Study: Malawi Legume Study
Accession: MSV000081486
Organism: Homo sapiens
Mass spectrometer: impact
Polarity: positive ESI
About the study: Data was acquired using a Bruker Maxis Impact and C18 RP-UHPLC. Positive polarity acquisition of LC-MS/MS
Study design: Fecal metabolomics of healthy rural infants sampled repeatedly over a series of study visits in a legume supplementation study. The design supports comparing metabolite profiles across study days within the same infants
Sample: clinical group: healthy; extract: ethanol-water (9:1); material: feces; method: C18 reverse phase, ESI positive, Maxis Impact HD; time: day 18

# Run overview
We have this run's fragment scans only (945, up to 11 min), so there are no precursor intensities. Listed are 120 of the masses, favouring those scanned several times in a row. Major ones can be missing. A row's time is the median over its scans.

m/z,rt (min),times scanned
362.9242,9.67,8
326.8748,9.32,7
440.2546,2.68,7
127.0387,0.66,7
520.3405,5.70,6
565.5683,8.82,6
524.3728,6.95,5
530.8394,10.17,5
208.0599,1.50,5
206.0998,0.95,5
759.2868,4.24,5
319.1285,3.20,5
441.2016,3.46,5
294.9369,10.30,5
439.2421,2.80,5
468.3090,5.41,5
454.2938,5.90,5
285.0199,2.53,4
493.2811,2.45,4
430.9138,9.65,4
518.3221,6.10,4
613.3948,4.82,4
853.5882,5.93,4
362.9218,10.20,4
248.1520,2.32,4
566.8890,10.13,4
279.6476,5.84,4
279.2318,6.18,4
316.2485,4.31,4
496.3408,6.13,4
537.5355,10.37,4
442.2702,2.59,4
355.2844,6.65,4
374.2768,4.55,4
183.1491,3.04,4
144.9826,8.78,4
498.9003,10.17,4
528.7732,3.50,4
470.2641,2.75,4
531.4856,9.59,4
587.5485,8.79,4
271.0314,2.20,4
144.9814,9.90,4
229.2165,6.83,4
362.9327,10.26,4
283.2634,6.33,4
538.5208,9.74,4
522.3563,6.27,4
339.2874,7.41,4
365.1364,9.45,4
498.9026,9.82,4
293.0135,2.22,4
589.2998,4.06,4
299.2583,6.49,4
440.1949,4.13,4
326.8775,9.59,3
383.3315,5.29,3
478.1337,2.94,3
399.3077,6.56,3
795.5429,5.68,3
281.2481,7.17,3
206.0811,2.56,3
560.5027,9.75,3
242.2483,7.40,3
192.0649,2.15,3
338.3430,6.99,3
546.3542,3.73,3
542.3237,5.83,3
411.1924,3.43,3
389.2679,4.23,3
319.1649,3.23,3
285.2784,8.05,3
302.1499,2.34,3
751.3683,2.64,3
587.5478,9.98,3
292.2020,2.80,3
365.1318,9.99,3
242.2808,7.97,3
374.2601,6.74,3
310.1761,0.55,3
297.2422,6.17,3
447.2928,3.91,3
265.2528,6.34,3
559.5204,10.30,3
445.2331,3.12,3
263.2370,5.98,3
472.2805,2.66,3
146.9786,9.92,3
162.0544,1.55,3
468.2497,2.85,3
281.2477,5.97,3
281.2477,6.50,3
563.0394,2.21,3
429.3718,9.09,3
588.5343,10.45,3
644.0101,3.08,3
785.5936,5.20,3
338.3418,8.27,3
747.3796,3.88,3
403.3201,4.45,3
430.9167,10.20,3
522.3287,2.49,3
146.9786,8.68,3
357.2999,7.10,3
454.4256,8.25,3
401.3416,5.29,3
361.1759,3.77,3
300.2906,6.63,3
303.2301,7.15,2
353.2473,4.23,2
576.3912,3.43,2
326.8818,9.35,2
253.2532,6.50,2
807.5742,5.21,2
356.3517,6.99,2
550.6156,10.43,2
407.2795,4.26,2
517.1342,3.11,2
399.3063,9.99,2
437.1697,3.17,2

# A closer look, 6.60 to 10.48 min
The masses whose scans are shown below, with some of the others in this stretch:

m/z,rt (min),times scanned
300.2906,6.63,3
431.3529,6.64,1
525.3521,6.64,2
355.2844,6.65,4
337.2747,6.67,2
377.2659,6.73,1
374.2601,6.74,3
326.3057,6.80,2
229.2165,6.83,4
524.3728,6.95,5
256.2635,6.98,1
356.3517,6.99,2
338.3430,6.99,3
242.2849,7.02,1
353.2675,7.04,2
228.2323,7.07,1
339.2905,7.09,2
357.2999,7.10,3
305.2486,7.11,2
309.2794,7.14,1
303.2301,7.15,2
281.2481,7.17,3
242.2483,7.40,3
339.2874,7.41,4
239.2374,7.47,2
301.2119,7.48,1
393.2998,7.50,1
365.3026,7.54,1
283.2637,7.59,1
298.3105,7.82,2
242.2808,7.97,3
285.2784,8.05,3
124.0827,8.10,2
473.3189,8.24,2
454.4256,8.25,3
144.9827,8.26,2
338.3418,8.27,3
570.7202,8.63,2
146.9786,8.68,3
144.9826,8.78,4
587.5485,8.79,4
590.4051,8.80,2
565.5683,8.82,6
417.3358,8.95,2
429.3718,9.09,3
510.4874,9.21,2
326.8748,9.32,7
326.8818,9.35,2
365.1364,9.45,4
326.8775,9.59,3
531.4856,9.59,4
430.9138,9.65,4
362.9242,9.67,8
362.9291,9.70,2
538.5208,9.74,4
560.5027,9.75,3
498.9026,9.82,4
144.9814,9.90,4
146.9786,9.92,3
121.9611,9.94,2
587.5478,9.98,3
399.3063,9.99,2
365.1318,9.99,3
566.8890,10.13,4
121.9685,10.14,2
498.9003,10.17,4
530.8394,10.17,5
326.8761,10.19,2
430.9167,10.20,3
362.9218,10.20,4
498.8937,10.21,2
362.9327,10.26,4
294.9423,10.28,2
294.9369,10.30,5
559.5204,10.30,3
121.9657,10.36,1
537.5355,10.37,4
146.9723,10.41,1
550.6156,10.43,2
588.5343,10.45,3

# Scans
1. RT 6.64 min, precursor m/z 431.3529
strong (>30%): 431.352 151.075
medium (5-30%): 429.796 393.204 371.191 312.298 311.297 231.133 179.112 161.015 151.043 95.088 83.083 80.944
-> Best ion formula, uncertain: C28H47O3+.

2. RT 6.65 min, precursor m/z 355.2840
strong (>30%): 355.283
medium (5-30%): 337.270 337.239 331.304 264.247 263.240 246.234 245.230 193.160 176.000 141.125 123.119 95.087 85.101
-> The ion is C21H39O4+.

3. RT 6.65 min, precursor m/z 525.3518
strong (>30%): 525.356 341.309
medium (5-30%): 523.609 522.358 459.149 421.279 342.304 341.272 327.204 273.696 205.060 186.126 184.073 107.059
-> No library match. Formula: undetermined.

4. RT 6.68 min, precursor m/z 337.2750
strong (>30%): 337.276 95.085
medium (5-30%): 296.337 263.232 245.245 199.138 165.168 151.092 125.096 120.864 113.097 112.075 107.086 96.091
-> Best ion formula, uncertain: C21H37O3+.

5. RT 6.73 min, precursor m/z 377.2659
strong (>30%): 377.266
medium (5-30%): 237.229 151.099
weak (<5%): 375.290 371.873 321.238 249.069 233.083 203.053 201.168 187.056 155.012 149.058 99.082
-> Best ion formula, uncertain: C23H37O4+. A better scan would help confirm this.

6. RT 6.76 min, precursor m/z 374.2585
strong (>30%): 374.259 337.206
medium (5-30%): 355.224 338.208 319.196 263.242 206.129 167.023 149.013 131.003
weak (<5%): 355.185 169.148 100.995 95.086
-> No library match. Formula: undetermined. Low-mass fragments fit 95.086 C7H11+.

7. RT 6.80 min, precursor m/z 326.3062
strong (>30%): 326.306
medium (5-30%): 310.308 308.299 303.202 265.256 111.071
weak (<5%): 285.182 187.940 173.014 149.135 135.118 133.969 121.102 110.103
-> The ion is C20H40NO2+.

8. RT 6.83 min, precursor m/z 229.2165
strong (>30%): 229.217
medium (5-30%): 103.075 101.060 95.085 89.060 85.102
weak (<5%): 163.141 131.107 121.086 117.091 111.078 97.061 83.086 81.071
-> Likely the lipid FA 14:0 (C14H28O2, [M+H]+).
Fragment ions: m/z 81.071 C6H9+; m/z 83.086 C6H11+; m/z 85.102 C6H13+; m/z 95.085 C7H11+; m/z 101.060 C5H9O2+; m/z 103.075 C5H11O2+; m/z 117.091 C6H13O2+; m/z 131.107 C7H15O2+; m/z 229.217 C14H29O2+ precursor

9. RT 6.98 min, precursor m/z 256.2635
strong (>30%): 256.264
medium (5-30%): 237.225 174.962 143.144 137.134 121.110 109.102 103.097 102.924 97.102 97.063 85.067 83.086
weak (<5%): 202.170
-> Ion C16H34NO+, likely [M+H]+ of C16H33NO; structure open.

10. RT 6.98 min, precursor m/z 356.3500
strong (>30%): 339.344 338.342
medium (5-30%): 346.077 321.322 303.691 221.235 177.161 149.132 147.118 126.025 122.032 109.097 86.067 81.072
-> The ion is C22H46NO2+. A better scan would help confirm this. Much of the strong signal is not assigned to this ion.

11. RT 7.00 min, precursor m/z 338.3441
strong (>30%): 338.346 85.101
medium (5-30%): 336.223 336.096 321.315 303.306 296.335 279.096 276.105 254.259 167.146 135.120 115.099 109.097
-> Best ion formula, uncertain: C22H44NO+. A better scan would help confirm this.

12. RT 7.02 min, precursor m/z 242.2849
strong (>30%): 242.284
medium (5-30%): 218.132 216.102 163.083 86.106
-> The ion is C16H36N+.

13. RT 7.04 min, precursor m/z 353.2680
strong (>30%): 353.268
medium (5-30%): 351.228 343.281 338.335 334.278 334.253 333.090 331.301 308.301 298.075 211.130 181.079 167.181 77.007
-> Best ion formula, uncertain: C21H37O4+. A better scan would help confirm this.

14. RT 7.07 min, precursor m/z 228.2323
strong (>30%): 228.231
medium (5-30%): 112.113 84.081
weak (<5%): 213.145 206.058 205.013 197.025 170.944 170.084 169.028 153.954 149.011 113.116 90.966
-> Best ion formula, uncertain: C14H30NO+.

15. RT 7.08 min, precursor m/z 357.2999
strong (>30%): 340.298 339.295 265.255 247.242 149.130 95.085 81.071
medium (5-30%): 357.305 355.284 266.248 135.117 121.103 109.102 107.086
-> The ion is C21H41O4+.

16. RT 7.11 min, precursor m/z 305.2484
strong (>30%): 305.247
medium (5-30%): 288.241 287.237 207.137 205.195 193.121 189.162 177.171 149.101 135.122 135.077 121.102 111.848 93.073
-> The ion is C20H33O2+.

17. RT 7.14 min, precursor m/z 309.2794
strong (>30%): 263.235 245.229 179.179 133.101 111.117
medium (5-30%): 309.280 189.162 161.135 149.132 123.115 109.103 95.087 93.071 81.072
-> The ion is C20H37O2+. A better scan would help confirm this.

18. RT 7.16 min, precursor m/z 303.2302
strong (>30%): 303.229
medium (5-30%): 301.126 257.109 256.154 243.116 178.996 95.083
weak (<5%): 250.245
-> Best ion formula, uncertain: C18H32NaO2+. A better scan would help confirm this.

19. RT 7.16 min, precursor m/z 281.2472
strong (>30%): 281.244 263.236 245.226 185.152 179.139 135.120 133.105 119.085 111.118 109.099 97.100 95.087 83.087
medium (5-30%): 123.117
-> The ion is C18H33O2+. A better scan would help confirm this.

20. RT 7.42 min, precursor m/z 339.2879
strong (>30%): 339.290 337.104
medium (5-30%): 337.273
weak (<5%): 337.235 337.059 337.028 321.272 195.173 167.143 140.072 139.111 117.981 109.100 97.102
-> Best ion formula, uncertain: C21H39O3+. A better scan would help confirm this.

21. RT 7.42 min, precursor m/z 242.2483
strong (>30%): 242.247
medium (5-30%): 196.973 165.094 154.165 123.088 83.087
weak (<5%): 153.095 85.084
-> Best ion formula, uncertain: C15H32NO+. A better scan would help confirm this.

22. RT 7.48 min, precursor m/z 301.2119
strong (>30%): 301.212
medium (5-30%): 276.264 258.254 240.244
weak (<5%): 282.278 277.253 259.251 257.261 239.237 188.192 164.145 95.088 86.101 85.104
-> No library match. Formula: undetermined.

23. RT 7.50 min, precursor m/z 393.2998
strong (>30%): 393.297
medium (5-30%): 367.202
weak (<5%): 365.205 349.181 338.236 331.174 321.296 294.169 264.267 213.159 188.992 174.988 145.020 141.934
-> Best ion formula, uncertain: C24H41O4+. A better scan would help confirm this.

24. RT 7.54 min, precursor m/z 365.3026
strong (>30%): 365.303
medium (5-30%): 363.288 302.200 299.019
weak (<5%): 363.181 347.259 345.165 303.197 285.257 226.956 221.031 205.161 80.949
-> Best ion formula, uncertain: C23H41O3+. A better scan would help confirm this.

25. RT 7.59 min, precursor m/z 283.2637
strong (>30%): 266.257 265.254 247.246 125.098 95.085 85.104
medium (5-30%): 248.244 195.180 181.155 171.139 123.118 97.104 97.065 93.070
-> The ion is C18H35O2+.

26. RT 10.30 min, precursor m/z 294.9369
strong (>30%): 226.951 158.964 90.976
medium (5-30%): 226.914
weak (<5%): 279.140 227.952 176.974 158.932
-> Reads as salt cluster ion.

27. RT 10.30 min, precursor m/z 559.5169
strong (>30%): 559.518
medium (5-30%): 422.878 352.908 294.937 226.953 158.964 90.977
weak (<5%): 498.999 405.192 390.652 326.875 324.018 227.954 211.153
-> Best ion formula, uncertain: C34H68N2NaO2+. This ion alone may not settle the call.

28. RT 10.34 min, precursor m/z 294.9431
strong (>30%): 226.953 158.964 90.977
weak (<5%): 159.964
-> Reads as inorganic or metal-containing ion.

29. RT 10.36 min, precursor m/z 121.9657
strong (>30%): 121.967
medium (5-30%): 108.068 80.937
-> Reads as inorganic or metal-containing ion. A better scan would help confirm this.

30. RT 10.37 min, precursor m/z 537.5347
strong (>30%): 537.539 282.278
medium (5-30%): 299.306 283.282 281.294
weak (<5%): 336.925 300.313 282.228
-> [M+H]+ of C34H68N2O2; a weak lead is N-[2-(hexadecanoylamino)ethyl]hexadecanamide, CCCCCCCCCCCCCCCC(=O)NCCNC(=O)CCCCCCCCCCCCCCC or something close to it. Class: Fatty Acyls.
Fragment ions: m/z 281.294 C18H37N2+; m/z 282.278 C18H36NO+; m/z 299.306 C18H39N2O+; m/z 537.539 C34H69N2O2+ precursor

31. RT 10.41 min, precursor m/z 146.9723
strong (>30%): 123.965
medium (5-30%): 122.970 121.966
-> Reads as inorganic or metal-containing ion.

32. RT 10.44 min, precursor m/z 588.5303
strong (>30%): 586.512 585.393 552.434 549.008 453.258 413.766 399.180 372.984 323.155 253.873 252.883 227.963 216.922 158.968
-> Best ion formula, uncertain: C38H70NO3+. A better scan would help confirm this.

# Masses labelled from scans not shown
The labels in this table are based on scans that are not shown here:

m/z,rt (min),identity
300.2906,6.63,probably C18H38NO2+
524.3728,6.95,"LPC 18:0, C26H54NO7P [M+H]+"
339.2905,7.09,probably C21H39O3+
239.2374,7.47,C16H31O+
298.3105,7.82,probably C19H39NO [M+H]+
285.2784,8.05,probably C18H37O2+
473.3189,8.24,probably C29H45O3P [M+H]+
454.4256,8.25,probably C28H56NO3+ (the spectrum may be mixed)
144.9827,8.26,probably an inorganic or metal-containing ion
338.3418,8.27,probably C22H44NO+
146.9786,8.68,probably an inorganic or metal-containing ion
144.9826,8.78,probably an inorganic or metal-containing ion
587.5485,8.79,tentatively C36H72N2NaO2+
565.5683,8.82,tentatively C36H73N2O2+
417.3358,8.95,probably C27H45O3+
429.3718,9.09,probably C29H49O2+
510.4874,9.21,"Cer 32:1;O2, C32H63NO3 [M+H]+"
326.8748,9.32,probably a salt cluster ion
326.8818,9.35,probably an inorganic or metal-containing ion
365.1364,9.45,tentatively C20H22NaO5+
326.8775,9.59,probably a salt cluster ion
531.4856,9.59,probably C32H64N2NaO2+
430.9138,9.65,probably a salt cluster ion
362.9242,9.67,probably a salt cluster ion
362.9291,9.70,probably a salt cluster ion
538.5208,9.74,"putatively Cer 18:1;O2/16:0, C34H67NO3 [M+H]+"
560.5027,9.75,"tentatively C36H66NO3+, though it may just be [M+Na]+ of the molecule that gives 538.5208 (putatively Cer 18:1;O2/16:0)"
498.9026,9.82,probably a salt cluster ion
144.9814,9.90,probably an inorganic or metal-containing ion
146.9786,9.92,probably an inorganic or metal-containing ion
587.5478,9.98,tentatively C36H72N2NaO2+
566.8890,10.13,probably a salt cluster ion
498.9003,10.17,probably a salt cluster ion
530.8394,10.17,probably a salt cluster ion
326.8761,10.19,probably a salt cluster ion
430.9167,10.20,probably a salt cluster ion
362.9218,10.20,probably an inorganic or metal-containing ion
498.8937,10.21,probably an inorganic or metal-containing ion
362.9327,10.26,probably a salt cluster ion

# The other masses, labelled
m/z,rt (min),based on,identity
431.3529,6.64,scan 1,tentatively C28H47O3+
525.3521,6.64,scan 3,unknown
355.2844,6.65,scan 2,probably C21H39O4+
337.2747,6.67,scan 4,tentatively C21H37O3+
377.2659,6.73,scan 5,tentatively C23H37O4+
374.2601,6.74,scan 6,unknown
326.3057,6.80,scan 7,probably C20H40NO2+
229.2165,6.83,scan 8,"likely FA 14:0, C14H28O2 [M+H]+"
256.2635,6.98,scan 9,probably C16H33NO [M+H]+
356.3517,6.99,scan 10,probably C22H46NO2+ (the spectrum may be mixed)
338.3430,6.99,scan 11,tentatively C22H44NO+
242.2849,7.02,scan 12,probably C16H36N+
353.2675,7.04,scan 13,tentatively C21H37O4+
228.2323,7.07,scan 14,tentatively C14H30NO+
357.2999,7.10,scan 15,probably C21H41O4+
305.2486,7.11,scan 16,probably C20H33O2+
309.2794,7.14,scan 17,probably C20H37O2+
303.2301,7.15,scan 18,tentatively C18H32NaO2+
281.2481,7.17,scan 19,probably C18H33O2+
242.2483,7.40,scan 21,tentatively C15H32NO+
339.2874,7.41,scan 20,tentatively C21H39O3+
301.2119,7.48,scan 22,unknown
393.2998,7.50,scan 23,tentatively C24H41O4+
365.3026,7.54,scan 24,tentatively C23H41O3+
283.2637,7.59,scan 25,probably C18H35O2+
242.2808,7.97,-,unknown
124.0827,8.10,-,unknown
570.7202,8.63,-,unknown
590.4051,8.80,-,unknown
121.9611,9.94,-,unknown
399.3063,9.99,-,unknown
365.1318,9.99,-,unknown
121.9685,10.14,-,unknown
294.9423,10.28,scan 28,probably an inorganic or metal-containing ion
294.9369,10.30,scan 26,probably a salt cluster ion
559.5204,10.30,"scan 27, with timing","probably [M+Na]+ of the molecule that gives 537.5355 (tentatively N-[2-(hexadecanoylamino)ethyl]hexadecanamide or an isomer), usually a lab contaminant"
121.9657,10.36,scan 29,probably an inorganic or metal-containing ion
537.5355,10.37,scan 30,"tentatively N-[2-(hexadecanoylamino)ethyl]hexadecanamide or an isomer, C34H68N2O2 [M+H]+, usually a lab contaminant"
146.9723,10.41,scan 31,probably an inorganic or metal-containing ion
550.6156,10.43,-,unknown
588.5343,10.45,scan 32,tentatively C38H70NO3+

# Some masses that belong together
- At 10.37 min, 2 masses probably come from one molecule, tentatively N-[2-(hexadecanoylamino)ethyl]hexadecanamide or an isomer (C34H68N2O2), usually a lab contaminant: 537.5355 [M+H]+ and 559.5204 [M+Na]+.